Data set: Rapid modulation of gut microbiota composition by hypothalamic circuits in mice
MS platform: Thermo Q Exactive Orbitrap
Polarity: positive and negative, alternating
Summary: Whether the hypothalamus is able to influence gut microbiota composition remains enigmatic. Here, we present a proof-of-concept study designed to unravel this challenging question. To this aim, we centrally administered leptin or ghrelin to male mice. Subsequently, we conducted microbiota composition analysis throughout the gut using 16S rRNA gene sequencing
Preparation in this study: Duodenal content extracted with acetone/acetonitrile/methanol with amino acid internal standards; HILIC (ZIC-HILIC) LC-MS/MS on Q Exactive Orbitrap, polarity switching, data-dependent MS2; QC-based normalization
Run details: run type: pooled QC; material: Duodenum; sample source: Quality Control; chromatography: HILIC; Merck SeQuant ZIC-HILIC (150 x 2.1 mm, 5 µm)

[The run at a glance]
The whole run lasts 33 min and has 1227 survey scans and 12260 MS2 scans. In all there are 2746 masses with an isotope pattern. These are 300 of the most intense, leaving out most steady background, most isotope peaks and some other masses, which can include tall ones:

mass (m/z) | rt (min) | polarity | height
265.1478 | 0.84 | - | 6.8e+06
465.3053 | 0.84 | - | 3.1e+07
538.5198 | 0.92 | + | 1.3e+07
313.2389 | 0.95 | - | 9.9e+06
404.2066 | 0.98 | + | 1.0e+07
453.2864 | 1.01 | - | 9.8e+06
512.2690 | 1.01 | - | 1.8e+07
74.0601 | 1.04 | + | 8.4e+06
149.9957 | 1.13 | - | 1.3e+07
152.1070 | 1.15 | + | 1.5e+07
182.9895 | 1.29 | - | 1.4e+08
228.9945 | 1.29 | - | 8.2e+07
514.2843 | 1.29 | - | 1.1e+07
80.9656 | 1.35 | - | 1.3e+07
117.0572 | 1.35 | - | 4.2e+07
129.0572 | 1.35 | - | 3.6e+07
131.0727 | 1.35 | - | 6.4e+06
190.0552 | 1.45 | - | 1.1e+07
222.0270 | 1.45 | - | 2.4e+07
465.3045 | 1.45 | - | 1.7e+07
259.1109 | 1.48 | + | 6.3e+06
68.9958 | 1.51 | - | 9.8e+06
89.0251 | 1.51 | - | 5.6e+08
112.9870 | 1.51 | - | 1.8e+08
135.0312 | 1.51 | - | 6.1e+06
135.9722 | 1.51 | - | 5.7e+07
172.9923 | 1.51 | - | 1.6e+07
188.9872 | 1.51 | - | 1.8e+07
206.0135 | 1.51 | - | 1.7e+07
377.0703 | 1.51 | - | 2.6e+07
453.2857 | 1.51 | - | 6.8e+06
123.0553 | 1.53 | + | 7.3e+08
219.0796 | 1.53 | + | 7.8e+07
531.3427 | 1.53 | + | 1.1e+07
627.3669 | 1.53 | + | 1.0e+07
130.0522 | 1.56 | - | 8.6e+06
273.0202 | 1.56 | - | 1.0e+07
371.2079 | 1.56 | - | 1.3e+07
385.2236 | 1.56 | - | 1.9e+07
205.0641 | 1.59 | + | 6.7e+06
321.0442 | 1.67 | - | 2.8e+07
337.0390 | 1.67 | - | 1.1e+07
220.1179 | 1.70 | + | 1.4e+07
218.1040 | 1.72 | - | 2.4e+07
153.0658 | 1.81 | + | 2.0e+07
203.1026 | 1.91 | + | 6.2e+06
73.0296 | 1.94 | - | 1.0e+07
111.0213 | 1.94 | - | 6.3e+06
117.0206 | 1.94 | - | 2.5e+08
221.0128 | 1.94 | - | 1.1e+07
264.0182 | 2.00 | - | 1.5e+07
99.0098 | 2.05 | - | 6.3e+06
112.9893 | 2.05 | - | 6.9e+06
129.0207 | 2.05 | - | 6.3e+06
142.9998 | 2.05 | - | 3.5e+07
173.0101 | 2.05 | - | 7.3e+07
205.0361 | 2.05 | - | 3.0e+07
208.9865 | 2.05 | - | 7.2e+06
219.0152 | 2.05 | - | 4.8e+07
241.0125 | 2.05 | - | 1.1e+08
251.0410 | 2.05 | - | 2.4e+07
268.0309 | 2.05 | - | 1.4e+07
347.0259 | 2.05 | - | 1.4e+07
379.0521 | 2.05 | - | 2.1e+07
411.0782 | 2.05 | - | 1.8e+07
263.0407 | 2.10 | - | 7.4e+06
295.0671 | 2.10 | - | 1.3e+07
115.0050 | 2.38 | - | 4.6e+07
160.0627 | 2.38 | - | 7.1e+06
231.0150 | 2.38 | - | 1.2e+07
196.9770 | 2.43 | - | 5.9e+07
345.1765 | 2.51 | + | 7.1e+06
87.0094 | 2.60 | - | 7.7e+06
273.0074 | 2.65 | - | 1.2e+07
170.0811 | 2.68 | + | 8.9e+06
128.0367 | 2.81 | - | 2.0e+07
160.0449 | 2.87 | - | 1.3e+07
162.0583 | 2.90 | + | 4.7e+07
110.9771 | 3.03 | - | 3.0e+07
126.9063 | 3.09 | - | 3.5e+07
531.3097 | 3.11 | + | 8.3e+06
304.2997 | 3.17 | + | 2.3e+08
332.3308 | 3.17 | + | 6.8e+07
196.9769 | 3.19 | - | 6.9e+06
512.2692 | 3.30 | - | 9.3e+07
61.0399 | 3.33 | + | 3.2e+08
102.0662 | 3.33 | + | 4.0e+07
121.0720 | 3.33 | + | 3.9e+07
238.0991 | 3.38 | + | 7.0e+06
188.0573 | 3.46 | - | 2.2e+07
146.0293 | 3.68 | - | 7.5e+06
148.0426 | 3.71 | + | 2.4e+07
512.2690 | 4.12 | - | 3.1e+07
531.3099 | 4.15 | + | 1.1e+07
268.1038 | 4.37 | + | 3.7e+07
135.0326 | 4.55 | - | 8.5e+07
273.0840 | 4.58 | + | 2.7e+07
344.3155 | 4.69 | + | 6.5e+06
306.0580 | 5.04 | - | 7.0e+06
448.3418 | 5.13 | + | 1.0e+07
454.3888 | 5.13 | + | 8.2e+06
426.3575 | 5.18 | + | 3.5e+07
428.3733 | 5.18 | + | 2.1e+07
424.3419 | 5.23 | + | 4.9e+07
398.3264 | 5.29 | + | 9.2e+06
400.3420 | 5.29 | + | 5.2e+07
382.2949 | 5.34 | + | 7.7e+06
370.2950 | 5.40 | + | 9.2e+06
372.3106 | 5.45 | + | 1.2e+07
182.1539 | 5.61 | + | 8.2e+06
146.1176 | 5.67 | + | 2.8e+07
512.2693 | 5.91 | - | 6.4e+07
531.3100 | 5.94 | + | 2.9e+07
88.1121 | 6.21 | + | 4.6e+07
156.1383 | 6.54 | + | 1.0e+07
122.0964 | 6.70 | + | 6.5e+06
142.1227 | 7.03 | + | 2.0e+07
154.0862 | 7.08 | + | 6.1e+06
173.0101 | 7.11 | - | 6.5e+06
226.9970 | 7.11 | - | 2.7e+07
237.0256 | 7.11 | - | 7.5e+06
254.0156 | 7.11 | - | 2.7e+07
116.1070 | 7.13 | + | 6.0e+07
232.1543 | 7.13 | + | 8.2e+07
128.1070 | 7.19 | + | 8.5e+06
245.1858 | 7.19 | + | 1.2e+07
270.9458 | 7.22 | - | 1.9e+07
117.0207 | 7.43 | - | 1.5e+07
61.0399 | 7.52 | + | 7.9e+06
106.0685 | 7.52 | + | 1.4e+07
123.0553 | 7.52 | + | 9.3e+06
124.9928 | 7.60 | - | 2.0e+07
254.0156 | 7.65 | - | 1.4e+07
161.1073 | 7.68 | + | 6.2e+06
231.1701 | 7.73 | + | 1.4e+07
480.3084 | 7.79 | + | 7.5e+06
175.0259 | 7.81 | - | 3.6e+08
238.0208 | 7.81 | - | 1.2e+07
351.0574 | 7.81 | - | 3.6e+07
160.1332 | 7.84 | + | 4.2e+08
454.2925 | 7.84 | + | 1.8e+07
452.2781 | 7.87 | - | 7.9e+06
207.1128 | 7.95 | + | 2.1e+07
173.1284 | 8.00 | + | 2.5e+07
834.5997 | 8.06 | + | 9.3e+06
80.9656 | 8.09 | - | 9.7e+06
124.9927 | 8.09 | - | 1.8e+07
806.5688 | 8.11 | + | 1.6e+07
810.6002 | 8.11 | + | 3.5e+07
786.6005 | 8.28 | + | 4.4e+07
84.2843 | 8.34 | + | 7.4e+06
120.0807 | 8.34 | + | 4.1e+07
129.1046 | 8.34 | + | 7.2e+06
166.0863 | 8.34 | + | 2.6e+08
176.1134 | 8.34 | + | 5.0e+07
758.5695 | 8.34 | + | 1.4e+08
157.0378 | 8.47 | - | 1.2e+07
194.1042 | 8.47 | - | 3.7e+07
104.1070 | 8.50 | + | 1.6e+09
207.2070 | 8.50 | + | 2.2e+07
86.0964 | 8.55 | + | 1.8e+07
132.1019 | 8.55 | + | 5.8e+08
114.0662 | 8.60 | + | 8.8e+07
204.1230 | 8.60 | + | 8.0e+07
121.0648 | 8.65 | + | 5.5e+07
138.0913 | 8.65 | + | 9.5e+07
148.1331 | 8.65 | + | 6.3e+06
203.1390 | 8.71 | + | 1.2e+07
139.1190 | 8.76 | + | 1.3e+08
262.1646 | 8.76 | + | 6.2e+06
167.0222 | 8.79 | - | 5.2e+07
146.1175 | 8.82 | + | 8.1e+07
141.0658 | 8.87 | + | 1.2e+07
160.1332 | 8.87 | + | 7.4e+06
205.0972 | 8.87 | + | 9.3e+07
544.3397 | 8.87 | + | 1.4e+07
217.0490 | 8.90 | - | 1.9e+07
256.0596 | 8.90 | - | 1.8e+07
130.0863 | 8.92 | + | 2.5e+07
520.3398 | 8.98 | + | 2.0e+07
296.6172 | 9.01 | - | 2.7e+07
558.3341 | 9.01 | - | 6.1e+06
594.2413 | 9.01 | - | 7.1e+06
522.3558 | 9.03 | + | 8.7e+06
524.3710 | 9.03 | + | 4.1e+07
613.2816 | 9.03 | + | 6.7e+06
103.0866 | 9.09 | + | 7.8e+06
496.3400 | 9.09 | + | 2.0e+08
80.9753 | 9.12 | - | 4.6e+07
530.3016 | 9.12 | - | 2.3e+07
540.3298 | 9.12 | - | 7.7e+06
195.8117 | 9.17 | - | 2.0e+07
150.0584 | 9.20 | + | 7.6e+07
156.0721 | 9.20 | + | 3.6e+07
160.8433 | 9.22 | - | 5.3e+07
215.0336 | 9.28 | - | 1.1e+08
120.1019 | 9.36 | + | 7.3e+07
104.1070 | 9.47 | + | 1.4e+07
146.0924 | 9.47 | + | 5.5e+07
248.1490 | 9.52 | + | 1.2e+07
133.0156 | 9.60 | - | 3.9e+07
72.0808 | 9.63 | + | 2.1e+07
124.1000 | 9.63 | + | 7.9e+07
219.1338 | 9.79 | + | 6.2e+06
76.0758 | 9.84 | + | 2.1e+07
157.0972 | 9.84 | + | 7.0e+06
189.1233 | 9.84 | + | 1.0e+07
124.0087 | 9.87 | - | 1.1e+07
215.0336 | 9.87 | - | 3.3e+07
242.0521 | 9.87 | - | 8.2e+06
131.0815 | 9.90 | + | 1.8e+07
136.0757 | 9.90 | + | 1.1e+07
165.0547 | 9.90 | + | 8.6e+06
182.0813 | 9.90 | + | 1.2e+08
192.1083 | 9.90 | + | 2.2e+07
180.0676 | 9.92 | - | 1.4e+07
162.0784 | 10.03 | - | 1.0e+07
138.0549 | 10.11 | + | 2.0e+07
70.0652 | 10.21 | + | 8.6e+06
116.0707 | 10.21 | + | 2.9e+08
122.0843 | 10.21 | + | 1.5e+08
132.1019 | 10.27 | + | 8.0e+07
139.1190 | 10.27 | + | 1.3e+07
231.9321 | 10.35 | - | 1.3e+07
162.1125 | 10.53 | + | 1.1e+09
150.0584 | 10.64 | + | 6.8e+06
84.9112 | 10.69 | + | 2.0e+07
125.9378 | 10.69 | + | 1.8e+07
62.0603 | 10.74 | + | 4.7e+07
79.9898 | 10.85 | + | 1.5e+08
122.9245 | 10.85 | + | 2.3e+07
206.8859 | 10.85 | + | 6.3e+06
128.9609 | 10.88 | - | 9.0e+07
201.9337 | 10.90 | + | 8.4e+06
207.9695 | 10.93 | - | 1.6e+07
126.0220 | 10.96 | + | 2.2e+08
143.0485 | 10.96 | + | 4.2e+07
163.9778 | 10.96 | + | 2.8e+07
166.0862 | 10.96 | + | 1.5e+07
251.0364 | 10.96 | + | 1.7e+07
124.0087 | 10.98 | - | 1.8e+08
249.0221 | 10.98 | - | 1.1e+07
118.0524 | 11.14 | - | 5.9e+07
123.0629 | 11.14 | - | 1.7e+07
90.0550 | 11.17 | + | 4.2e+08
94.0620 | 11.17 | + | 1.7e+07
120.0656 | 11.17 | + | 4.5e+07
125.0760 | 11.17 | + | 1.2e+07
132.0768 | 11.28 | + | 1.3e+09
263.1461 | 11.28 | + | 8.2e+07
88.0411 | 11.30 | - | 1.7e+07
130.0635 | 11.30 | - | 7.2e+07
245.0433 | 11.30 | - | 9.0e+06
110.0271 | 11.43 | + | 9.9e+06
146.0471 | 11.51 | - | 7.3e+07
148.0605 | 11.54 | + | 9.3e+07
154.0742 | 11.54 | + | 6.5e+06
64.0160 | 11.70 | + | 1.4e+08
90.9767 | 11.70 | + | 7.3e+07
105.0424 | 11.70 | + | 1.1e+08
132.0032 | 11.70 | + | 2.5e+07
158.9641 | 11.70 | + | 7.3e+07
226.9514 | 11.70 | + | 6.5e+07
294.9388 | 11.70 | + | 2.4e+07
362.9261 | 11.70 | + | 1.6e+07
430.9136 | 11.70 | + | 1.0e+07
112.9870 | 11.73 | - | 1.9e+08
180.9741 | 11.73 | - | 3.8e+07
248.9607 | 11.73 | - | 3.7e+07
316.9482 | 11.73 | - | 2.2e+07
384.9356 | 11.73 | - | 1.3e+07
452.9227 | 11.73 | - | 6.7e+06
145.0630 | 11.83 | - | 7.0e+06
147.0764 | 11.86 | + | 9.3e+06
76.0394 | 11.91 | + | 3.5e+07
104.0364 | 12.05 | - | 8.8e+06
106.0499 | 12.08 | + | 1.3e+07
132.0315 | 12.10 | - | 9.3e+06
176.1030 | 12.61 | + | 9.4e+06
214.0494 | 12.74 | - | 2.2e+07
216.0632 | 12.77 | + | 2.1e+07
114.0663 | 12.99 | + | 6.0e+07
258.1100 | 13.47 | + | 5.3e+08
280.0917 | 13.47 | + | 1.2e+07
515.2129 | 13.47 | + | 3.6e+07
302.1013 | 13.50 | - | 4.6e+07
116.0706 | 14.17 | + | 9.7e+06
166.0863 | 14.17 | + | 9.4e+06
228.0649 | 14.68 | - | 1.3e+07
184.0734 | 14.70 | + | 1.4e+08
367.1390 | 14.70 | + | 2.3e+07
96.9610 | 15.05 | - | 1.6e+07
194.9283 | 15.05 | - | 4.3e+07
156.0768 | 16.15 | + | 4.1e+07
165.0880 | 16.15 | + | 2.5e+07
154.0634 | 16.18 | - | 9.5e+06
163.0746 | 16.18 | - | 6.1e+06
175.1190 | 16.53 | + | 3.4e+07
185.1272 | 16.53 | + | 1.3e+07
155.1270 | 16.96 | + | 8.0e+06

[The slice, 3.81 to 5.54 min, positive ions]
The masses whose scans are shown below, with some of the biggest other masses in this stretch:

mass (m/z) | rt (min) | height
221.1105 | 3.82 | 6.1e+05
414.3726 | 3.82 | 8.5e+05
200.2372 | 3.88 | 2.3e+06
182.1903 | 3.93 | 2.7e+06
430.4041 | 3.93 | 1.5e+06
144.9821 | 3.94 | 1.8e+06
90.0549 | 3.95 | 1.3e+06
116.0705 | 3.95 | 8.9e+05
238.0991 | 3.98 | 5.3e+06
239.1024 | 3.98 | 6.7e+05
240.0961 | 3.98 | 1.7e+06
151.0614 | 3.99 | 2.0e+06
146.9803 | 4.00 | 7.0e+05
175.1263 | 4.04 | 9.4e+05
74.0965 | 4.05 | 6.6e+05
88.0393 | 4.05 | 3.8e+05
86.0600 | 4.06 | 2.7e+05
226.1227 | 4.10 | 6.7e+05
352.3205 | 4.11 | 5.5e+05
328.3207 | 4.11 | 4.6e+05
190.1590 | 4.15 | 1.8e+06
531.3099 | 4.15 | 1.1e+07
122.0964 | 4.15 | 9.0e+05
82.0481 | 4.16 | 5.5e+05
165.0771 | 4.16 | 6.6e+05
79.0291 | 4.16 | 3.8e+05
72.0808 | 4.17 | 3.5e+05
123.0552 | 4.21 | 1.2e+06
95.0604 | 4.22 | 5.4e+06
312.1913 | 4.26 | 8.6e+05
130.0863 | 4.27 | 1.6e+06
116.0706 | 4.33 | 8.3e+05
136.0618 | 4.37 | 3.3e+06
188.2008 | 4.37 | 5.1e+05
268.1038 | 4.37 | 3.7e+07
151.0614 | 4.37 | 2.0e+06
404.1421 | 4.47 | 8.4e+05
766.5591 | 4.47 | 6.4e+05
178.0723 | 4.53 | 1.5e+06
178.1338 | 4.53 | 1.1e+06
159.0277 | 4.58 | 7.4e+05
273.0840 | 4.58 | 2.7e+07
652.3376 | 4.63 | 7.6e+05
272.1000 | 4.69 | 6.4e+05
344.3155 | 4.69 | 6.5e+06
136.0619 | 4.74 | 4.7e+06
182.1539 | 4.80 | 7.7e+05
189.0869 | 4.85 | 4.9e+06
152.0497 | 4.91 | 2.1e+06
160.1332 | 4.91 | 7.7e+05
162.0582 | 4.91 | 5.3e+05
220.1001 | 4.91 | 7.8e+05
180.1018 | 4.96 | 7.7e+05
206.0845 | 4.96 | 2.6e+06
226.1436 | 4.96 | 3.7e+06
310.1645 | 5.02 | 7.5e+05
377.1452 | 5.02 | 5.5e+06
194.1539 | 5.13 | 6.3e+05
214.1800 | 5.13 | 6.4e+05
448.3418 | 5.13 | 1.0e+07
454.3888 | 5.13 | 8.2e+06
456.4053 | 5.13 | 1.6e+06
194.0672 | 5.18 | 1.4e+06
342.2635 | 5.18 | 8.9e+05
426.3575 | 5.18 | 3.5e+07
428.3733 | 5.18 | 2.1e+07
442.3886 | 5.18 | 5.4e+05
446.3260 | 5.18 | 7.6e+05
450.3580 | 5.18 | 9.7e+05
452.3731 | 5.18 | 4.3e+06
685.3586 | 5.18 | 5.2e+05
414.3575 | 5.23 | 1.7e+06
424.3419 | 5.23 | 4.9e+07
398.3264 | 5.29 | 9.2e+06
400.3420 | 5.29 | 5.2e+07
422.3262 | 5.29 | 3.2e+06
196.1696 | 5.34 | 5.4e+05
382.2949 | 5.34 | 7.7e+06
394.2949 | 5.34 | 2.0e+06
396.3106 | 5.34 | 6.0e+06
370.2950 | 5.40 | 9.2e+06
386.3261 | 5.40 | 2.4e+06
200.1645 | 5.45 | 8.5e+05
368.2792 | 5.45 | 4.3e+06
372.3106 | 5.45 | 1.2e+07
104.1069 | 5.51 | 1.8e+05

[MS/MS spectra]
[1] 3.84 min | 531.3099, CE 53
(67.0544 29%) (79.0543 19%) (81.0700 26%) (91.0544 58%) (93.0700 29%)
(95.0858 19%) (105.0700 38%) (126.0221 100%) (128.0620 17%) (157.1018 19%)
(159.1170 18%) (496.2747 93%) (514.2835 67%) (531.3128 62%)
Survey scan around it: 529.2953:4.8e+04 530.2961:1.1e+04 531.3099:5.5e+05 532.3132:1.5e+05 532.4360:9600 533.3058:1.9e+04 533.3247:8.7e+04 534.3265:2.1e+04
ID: Best formula C26H43NO7S as [M+NH4]+; not identified further.
Peak formulas, by exact mass:
531.3128 C26H47N2O7S+ precursor
514.2835 C26H44NO7S+ loss of NH3
496.2747 C26H42NO6S+ loss of H2O + NH3
159.1170 C12H15+
157.1018 C12H13+
128.0620 C10H8+•
126.0221 C2H8NO3S+
105.0700 C8H9+
95.0858 C7H11+
93.0700 C7H9+
91.0544 C7H7+
81.0700 C6H9+
79.0543 C6H7+
67.0544 C5H7+

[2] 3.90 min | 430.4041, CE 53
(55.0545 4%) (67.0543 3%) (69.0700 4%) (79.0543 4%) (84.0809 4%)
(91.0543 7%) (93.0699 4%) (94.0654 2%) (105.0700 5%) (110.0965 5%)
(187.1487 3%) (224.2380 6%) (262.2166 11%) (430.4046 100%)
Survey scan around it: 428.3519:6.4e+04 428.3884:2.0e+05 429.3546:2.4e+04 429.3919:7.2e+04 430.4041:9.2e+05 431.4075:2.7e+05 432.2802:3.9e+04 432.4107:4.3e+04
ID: Level 4: C29H51NO | [M+H]+.
Peak formulas, by exact mass:
430.4046 C29H52NO+ precursor
262.2166 C17H28NO+ loss of C12H24
224.2380 C15H30N+
187.1487 C14H19+
110.0965 C7H12N+
105.0700 C8H9+
94.0654 C6H8N+
93.0699 C7H9+
91.0543 C7H7+
84.0809 C5H10N+
79.0543 C6H7+
69.0700 C5H9+
67.0543 C5H7+
55.0545 C4H7+

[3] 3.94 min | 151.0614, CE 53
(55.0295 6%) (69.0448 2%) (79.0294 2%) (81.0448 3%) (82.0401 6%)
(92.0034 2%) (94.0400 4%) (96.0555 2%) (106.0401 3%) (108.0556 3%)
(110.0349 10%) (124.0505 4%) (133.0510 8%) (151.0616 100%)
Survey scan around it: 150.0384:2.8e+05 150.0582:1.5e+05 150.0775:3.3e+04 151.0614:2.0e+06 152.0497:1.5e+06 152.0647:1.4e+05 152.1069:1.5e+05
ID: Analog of Hypoxanthine (O=c1[nH]cnc2[nH]cnc12); mass difference +14.0157, +CH2. Formula C6H6N4O, [M+H]+. Treat the relationship as a lead only.
Peak formulas, by exact mass:
151.0616 C6H7N4O+ precursor
133.0510 C6H5N4+ loss of H2O
124.0505 C5H6N3O+ loss of HCN
110.0349 C4H4N3O+ loss of C2H3N
108.0556 C5H6N3+ loss of HNCO
106.0401 C5H4N3+ loss of CH3NO
96.0555 C4H6N3+ loss of C2HNO
94.0400 C4H4N3+ loss of C2H3NO
82.0401 C3H4N3+ loss of C3H3NO
81.0448 C4H5N2+ loss of C2H2N2O
79.0294 C4H3N2+ loss of C2H4N2O
69.0448 C3H5N2+ loss of C3H2N2O
55.0295 C2H3N2+ loss of C4H4N2O

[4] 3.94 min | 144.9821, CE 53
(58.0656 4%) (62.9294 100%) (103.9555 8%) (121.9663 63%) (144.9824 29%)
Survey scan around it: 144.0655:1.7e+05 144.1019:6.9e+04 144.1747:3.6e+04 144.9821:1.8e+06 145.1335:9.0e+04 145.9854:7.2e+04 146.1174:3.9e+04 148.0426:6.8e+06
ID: Likely inorganic or metal-containing ion.

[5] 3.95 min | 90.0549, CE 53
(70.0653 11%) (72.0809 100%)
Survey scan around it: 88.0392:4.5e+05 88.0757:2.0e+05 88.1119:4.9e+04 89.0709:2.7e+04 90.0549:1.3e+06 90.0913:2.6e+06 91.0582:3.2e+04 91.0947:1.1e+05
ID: Composition C3H8NO2+; not identified further. Much of the strong signal is not assigned to this ion. The spectrum may be mixed.

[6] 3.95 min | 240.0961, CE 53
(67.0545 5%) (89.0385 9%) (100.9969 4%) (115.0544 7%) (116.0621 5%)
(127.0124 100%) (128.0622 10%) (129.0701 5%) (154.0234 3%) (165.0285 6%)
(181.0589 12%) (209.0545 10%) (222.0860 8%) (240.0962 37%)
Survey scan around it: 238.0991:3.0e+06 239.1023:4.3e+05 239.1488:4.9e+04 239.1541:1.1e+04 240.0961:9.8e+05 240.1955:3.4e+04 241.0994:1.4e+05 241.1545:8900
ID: Best ion formula, uncertain: C13H17ClNO+. The selected precursor is its M+2 isotope peak.

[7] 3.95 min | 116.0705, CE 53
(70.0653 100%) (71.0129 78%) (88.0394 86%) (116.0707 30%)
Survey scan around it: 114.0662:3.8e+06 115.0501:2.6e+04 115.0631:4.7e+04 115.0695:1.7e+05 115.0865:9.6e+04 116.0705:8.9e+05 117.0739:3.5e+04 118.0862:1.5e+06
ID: Likely formula C5H9NO2 ([M+H]+, ion C5H10NO2+).
Peak formulas, by exact mass:
116.0707 C5H10NO2+ precursor
88.0394 C3H6NO2+ loss of C2H4
71.0129 C3H3O2+ loss of C2H7N
70.0653 C4H8N+ loss of CH2O2

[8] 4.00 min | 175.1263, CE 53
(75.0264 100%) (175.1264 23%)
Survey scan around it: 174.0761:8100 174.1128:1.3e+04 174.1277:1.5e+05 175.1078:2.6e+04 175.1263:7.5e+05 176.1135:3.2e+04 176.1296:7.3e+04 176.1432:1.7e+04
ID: Likely formula C8H18N2S ([M+H]+, ion C8H19N2S+).
Peak formulas, by exact mass:
175.1264 C8H19N2S+ precursor
75.0264 C3H7S+ loss of C5H12N2

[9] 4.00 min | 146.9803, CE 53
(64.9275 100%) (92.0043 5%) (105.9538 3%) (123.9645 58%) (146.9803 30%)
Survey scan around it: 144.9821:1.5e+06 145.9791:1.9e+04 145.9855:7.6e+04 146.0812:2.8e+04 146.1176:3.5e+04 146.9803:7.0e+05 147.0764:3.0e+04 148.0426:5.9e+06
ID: Likely inorganic or metal-containing ion.

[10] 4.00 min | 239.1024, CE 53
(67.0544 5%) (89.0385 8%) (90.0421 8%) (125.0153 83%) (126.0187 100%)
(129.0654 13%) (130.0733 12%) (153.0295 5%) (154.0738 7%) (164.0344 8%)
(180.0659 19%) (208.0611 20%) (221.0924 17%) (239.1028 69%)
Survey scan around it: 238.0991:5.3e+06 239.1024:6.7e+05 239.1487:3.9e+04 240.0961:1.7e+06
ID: Composition C13H17ClNO+; not identified further. The selected precursor is its M+1 isotope peak.

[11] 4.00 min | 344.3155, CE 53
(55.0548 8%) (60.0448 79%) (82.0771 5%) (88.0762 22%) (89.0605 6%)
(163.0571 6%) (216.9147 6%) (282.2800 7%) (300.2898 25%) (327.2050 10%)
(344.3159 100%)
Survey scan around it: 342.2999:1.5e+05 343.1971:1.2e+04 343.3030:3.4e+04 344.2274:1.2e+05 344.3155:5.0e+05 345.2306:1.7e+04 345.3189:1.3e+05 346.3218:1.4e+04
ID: Best ion formula, uncertain: C20H42NO3+.
Peak formulas, by exact mass:
344.3159 C20H42NO3+ precursor
300.2898 C18H38NO2+ loss of C2H4O
282.2800 C18H36NO+ loss of C2H6O2
88.0762 C4H10NO+
60.0448 C2H6NO+
55.0548 C4H7+
Possible structures for C20H41NO3 [M+H]+ (probability):
4-(hydroxymethyl)-2-methyl-6-tetradecyl-1,3-oxazinan-5-ol, CCCCCCCCCCCCCCC1OC(C)NC(CO)C1O: 0.07
not listed: 0.93

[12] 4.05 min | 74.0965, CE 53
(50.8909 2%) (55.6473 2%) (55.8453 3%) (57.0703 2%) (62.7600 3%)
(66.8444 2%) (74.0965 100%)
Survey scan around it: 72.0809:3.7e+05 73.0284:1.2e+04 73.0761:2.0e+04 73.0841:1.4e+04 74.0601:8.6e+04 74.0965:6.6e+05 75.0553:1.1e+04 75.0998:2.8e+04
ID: Composition C4H12N+; not identified further. A better scan would help confirm this.

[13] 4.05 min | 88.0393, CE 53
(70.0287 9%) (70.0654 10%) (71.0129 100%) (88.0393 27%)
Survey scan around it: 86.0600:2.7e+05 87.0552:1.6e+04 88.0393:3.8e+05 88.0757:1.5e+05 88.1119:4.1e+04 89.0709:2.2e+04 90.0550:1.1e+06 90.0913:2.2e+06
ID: Composition C3H6NO2+; not identified further.
Peak formulas, by exact mass:
88.0393 C3H6NO2+ precursor
71.0129 C3H3O2+ loss of NH3
70.0287 C3H4NO+ loss of H2O

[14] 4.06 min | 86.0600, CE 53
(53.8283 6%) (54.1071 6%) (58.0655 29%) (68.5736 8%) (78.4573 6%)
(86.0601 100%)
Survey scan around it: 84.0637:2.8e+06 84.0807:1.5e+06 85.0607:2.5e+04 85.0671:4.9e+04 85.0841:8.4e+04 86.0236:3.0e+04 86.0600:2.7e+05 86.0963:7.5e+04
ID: Composition C4H8NO+; not identified further. A better scan would help confirm this.
Peak formulas, by exact mass:
86.0601 C4H8NO+ precursor
58.0655 C3H8N+ loss of CO
Possible structures for C4H7NO [M+H]+ (probability):
1,3-dimethylaziridin-2-one, CC1C(=O)N1C: 0.08
3-ethylaziridin-2-one, CCC1NC1=O: 0.04
not listed: 0.88

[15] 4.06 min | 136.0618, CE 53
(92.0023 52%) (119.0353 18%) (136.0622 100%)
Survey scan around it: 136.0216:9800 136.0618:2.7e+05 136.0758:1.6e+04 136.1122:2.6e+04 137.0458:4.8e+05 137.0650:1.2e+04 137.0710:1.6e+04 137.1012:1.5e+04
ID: Composition C5H6N5+; not identified further. A better scan would help confirm this.

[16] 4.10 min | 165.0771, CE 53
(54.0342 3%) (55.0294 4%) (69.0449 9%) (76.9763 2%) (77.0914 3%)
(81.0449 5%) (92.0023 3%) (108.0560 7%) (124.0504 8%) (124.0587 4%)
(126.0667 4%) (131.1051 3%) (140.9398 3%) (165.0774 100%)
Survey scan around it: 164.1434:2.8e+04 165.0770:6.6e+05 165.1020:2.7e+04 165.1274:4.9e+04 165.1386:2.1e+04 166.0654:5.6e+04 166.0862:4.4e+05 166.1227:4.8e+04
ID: Composition C7H9N4O+; not identified further. Likely class: Imidazopyrimidines.
Peak formulas, by exact mass:
165.0774 C7H9N4O+ precursor
126.0667 C5H8N3O+ loss of C2HN
124.0504 C5H6N3O+ loss of C2H3N
108.0560 C5H6N3+ loss of C2H3NO
81.0449 C4H5N2+ loss of C3H4N2O
69.0449 C3H5N2+ loss of C4H4N2O
55.0294 C2H3N2+ loss of C5H6N2O
54.0342 C3H4N+ loss of C4H5N3O

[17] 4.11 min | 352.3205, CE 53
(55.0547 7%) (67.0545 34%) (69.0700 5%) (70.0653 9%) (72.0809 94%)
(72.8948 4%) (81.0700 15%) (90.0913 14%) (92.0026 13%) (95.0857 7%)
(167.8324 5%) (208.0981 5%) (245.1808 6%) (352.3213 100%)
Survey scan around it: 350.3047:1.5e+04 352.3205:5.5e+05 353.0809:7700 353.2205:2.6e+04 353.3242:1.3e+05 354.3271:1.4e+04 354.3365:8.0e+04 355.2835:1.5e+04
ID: Tentatively 2-(dimethylamino)ethyl (9Z,12Z)-octadeca-9,12-dienoate, CCCCCC=CCC=CCCCCCCCC(=O)OCCN(C)C or a related isomer (C22H41NO2, [M+H]+). Likely class: Fatty Acyls.
Peak formulas, by exact mass:
352.3213 C22H42NO2+ precursor
95.0857 C7H11+
90.0913 C4H12NO+
81.0700 C6H9+
72.0809 C4H10N+
70.0653 C4H8N+
69.0700 C5H9+
67.0545 C5H7+
55.0547 C4H7+

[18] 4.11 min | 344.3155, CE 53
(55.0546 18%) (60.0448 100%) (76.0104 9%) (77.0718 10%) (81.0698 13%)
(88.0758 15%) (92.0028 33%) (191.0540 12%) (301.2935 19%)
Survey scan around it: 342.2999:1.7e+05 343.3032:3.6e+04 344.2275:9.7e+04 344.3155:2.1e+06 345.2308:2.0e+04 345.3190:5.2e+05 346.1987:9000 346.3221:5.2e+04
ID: Composition C20H42NO3+; not identified further.
Peak formulas, by exact mass:
88.0758 C4H10NO+
81.0698 C6H9+
60.0448 C2H6NO+
55.0546 C4H7+

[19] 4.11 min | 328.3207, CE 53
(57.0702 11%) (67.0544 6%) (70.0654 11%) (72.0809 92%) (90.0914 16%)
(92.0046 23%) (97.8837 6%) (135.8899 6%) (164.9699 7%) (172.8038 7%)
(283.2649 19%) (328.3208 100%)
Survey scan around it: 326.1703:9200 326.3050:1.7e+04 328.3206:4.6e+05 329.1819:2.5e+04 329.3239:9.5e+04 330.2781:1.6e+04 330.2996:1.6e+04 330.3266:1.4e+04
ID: Likely formula C20H41NO2 ([M+H]+, ion C20H42NO2+). Likely class: Fatty Acyls.
Peak formulas, by exact mass:
328.3208 C20H42NO2+ precursor
90.0914 C4H12NO+
72.0809 C4H10N+
70.0654 C4H8N+
67.0544 C5H7+
57.0702 C4H9+
Possible structures for C20H41NO2 [M+H]+ (probability):
2-(dimethylamino)ethyl hexadecanoate, CCCCCCCCCCCCCCCC(=O)OCCN(C)C: 0.16
1-(dimethylamino)ethyl hexadecanoate, CCCCCCCCCCCCCCCC(=O)OC(C)N(C)C: 0.09
not listed: 0.75

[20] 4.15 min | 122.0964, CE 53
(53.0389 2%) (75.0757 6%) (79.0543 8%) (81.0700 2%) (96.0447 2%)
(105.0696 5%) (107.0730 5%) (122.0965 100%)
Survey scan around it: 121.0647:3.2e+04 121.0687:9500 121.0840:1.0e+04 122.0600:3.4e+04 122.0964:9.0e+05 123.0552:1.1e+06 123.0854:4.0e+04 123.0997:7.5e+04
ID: Likely formula C8H11N ([M+H]+, ion C8H12N+).
Peak formulas, by exact mass:
122.0965 C8H12N+ precursor
107.0730 C7H9N+•
105.0696 C8H9+ loss of NH3
81.0700 C6H9+ loss of C2H3N
79.0543 C6H7+ loss of C2H5N
53.0389 C4H5+ loss of C4H7N
Possible structures for C8H11N [M+H]+ (probability):
2,4,6-Trimethylpyridine, Cc1cc(C)nc(C)c1: 0.35
3,5-Xylidine, Cc1cc(C)cc(N)c1: 0.04
2,3,6-trimethylpyridine, Cc1ccc(C)c(C)n1: 0.03
not listed: 0.58

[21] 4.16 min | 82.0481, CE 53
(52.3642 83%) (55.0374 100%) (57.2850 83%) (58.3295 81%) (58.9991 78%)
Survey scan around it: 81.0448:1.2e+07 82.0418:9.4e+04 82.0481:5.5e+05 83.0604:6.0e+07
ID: Composition C4H5N2+; not identified further. The selected precursor is its M+1 isotope peak.

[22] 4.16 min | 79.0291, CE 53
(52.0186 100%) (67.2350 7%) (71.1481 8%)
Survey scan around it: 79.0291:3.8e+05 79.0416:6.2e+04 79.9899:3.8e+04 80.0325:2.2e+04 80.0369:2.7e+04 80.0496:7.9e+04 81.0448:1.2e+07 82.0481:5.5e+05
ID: Likely formula C4H2N2 ([M+H]+, ion C4H3N2+). A better scan would help confirm this.
Peak formulas, by exact mass:
52.0186 C3H2N+ loss of HCN

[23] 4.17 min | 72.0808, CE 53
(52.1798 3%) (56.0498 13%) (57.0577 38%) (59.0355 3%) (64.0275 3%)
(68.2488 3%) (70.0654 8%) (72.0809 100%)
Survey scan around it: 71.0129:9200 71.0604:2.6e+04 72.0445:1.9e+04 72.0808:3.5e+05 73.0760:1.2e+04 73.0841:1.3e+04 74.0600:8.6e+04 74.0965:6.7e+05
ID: Composition C4H10N+; not identified further. May be an in-source fragment.
Peak formulas, by exact mass:
72.0809 C4H10N+ precursor
56.0498 C3H6N+ loss of CH4

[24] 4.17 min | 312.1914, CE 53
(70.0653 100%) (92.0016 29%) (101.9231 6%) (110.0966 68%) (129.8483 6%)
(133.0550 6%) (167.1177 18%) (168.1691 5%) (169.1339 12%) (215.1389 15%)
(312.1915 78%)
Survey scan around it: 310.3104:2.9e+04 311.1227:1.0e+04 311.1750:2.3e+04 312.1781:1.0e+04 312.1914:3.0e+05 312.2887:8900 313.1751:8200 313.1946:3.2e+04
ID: Best ion formula, uncertain: C15H26N3O4+.
Peak formulas, by exact mass:
312.1915 C15H26N3O4+ precursor
215.1389 C10H19N2O3+ loss of C5H7NO
169.1339 C9H17N2O+ loss of C6H9NO3
167.1177 C9H15N2O+ loss of C6H11NO3
110.0966 C7H12N+
92.0016 C4N2O+•
70.0653 C4H8N+
Possible structures for C15H25N3O4 [M+H]+ (probability):
Pro-Pro-Val, CC(C)C(NC(=O)C1CCCN1C(=O)C1CCCN1)C(=O)O: 0.21
not listed: 0.79

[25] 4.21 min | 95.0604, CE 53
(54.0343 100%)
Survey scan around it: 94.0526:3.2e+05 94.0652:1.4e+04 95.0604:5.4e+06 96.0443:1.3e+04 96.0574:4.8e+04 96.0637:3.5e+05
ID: Composition C5H7N2+; not identified further.
Peak formulas, by exact mass:
54.0343 C3H4N+ loss of C2H3N

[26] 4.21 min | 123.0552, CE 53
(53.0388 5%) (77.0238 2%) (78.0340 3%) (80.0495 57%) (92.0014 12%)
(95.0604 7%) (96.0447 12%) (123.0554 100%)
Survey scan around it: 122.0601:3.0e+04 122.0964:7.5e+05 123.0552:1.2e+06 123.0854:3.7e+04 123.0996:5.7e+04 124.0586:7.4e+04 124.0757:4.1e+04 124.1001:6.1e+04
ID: [M+H]+ of C6H6N2O; probably Nicotinamide, NC(=O)c1cccnc1 or a near isomer. Likely class: Pyridines and derivatives.
Peak formulas, by exact mass:
123.0554 C6H7N2O+ precursor
96.0447 C5H6NO+ loss of HCN
95.0604 C5H7N2+ loss of CO
80.0495 C5H6N+ loss of HNCO
78.0340 C5H4N+ loss of CH3NO
53.0388 C4H5+ loss of C2H2N2O
Possible structures for C6H6N2O [M+H]+ (probability):
Nicotinamide, NC(=O)c1cccnc1: 0.45
not listed: 0.55

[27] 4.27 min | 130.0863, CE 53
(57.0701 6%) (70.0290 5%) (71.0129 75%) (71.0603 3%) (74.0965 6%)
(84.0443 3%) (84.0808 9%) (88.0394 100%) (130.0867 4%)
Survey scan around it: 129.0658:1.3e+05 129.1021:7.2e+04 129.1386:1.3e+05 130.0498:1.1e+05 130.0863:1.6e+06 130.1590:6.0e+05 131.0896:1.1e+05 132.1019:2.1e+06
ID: Likely formula C6H11NO2 ([M+H]+, ion C6H12NO2+).
Peak formulas, by exact mass:
130.0867 C6H12NO2+ precursor
88.0394 C3H6NO2+ loss of C3H6
84.0808 C5H10N+ loss of CH2O2
74.0965 C4H12N+ loss of C2O2
71.0129 C3H3O2+ loss of C3H9N
70.0290 C3H4NO+ loss of C3H8O
57.0701 C4H9+ loss of C2H3NO2
Possible structures for C6H11NO2 [M+H]+ (probability):
CC(C)NC(=O)C=CO (in silico): 0.09
3-propoxyprop-2-enamide, CCCOC=CC(N)=O: 0.03
3-hydroxy-N-propylprop-2-enamide, CCCNC(=O)C=CO: 0.03
not listed: 0.85

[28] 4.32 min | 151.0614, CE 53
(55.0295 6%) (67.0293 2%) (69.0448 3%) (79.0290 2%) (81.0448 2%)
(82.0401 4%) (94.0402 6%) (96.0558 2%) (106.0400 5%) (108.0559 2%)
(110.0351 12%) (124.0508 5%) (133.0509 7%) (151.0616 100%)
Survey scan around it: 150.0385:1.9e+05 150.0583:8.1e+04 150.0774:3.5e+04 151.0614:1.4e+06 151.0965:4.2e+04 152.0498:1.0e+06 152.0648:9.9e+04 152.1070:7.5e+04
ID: Level 3: related to the [M+H]+ ion of Hypoxanthine, O=c1[nH]cnc2[nH]cnc12, with +CH2 (+14.0157 Da). So [M+H]+ of C6H6N4O. The formula is firmer than the structure.
Peak formulas, by exact mass:
151.0616 C6H7N4O+ precursor
133.0509 C6H5N4+ loss of H2O
124.0508 C5H6N3O+ loss of HCN
110.0351 C4H4N3O+ loss of C2H3N
108.0559 C5H6N3+ loss of HNCO
106.0400 C5H4N3+ loss of CH3NO
96.0558 C4H6N3+ loss of C2HNO
94.0402 C4H4N3+ loss of C2H3NO
82.0401 C3H4N3+ loss of C3H3NO
81.0448 C4H5N2+ loss of C2H2N2O
79.0290 C4H3N2+ loss of C2H4N2O
69.0448 C3H5N2+ loss of C3H2N2O
67.0293 C3H3N2+ loss of C3H4N2O
55.0295 C2H3N2+ loss of C4H4N2O

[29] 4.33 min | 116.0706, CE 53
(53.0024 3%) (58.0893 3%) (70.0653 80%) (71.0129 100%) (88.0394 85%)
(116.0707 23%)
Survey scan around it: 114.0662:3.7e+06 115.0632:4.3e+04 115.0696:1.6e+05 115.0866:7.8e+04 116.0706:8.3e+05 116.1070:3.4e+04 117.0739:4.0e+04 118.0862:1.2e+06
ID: Likely formula C5H9NO2 ([M+H]+, ion C5H10NO2+).
Peak formulas, by exact mass:
116.0707 C5H10NO2+ precursor
88.0394 C3H6NO2+ loss of C2H4
71.0129 C3H3O2+ loss of C2H7N
70.0653 C4H8N+ loss of CH2O2

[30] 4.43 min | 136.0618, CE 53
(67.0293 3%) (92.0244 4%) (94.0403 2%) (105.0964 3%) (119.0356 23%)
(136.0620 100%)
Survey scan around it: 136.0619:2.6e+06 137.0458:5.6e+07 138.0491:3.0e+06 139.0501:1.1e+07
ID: Composition C5H6N5+; not identified further.
Peak formulas, by exact mass:
136.0620 C5H6N5+ precursor
119.0356 C5H3N4+ loss of NH3
94.0403 C4H4N3+ loss of CH2N2
92.0244 C4H2N3+ loss of CH4N2
67.0293 C3H3N2+ loss of C2H3N3

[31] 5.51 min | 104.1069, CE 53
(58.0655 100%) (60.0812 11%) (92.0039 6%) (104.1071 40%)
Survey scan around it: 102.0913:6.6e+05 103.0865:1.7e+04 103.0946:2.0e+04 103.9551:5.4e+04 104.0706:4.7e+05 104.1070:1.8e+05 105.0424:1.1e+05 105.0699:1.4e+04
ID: Tentatively Choline, C[N+](C)(C)CCO or a related isomer (C5H14NO, [M]+). Likely class: Organonitrogen compounds. The spectrum may be mixed.
Peak formulas, by exact mass:
104.1071 C5H14NO+ precursor
60.0812 C3H10N+ loss of C2H4O
58.0655 C3H8N+ loss of C2H6O
Possible structures for C5H14NO [M]+ (probability):
Choline, C[N+](C)(C)CCO: 0.46
not listed: 0.54

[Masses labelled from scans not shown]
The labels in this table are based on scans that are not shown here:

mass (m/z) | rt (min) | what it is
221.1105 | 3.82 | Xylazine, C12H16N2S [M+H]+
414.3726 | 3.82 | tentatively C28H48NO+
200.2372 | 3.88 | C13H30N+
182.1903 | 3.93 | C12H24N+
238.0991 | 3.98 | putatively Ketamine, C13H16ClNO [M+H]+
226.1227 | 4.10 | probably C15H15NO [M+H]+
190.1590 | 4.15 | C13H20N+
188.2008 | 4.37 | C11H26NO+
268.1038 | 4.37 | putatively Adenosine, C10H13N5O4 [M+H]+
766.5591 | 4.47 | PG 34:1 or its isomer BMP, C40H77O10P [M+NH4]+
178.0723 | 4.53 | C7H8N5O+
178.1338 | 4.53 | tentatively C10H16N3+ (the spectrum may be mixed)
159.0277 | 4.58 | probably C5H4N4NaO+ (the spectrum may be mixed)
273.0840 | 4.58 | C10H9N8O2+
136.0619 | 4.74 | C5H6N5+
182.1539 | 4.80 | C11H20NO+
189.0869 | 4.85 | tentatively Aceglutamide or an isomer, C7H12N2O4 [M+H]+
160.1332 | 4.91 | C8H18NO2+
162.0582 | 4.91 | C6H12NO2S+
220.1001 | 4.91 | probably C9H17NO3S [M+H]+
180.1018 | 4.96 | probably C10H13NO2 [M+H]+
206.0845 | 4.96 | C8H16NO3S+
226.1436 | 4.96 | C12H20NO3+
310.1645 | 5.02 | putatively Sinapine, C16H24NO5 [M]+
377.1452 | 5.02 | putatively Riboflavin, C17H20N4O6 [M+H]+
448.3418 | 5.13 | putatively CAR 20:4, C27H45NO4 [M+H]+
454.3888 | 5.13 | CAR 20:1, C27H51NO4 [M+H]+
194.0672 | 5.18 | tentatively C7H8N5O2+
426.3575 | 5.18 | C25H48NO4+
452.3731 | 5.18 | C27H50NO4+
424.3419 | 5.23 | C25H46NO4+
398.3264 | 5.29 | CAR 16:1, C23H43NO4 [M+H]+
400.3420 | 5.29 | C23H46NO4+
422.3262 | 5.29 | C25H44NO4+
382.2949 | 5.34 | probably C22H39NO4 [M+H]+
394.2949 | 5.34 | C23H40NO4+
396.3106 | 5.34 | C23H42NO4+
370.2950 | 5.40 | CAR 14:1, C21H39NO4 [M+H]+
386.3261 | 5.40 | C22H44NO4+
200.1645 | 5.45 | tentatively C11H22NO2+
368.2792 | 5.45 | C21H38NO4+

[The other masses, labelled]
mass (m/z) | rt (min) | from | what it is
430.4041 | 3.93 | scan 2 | probably C29H51NO [M+H]+
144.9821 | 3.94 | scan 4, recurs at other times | probably an inorganic or metal-containing ion (perhaps background, or a peak's tail)
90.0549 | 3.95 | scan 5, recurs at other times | probably C3H8NO2+ (the spectrum may be mixed) (perhaps background, or a peak's tail)
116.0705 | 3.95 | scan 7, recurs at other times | probably C5H9NO2 [M+H]+ (perhaps background, or a peak's tail)
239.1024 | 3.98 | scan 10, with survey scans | probably an isotope peak of 238.0991
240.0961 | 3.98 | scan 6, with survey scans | probably an isotope peak of 238.0991
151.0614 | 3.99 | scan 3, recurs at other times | probably C6H6N4O [M+H]+ (perhaps background, or a peak's tail)
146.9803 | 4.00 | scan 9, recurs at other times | probably an inorganic or metal-containing ion (perhaps background, or a peak's tail)
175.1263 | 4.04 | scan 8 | probably C8H18N2S [M+H]+
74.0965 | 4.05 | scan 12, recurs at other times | probably C4H12N+ (perhaps background, or a peak's tail)
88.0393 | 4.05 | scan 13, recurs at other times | C3H6NO2+ (perhaps background, or a peak's tail)
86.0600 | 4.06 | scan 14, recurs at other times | probably C4H8NO+ (perhaps background, or a peak's tail)
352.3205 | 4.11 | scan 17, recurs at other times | tentatively 2-(dimethylamino)ethyl (9Z,12Z)-octadeca-9,12-dienoate or an isomer, C22H41NO2 [M+H]+ (perhaps background, or a peak's tail)
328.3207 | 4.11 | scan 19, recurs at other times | probably C20H41NO2 [M+H]+ (perhaps background, or a peak's tail)
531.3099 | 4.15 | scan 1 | probably C26H43NO7S [M+NH4]+
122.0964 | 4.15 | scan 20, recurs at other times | probably C8H11N [M+H]+ (perhaps background, or a peak's tail)
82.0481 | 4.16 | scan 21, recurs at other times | perhaps an isotope peak of C4H5N2+ (perhaps background, or a peak's tail)
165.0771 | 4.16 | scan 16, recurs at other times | C7H9N4O+ (perhaps background, or a peak's tail)
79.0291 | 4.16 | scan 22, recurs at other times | probably C4H2N2 [M+H]+ (perhaps background, or a peak's tail)
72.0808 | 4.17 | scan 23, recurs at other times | C4H10N+ (perhaps background, or a peak's tail)
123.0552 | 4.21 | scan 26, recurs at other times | likely Nicotinamide or an isomer, C6H6N2O [M+H]+ (perhaps background, or a peak's tail)
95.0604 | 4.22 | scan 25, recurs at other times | C5H7N2+ (perhaps background, or a peak's tail)
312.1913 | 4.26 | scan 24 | tentatively C15H26N3O4+
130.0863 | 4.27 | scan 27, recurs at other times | probably C6H11NO2 [M+H]+ (perhaps background, or a peak's tail)
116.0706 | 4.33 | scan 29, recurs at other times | probably C5H9NO2 [M+H]+ (perhaps background, or a peak's tail)
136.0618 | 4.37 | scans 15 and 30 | probably C5H6N5+
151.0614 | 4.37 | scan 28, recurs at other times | probably C6H6N4O [M+H]+ (perhaps background, or a peak's tail)
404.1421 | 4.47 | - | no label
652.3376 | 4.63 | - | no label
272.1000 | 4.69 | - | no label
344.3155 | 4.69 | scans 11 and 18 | tentatively C20H42NO3+
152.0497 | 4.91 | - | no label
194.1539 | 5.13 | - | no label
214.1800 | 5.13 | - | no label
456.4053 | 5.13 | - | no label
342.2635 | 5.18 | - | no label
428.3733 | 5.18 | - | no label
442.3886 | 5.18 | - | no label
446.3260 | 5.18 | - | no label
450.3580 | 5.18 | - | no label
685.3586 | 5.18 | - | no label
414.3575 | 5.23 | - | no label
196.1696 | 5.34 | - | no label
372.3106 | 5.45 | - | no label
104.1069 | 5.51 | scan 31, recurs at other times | tentatively Choline or an isomer, C5H14NO [M]+ (the spectrum may be mixed) (perhaps background, or a peak's tail)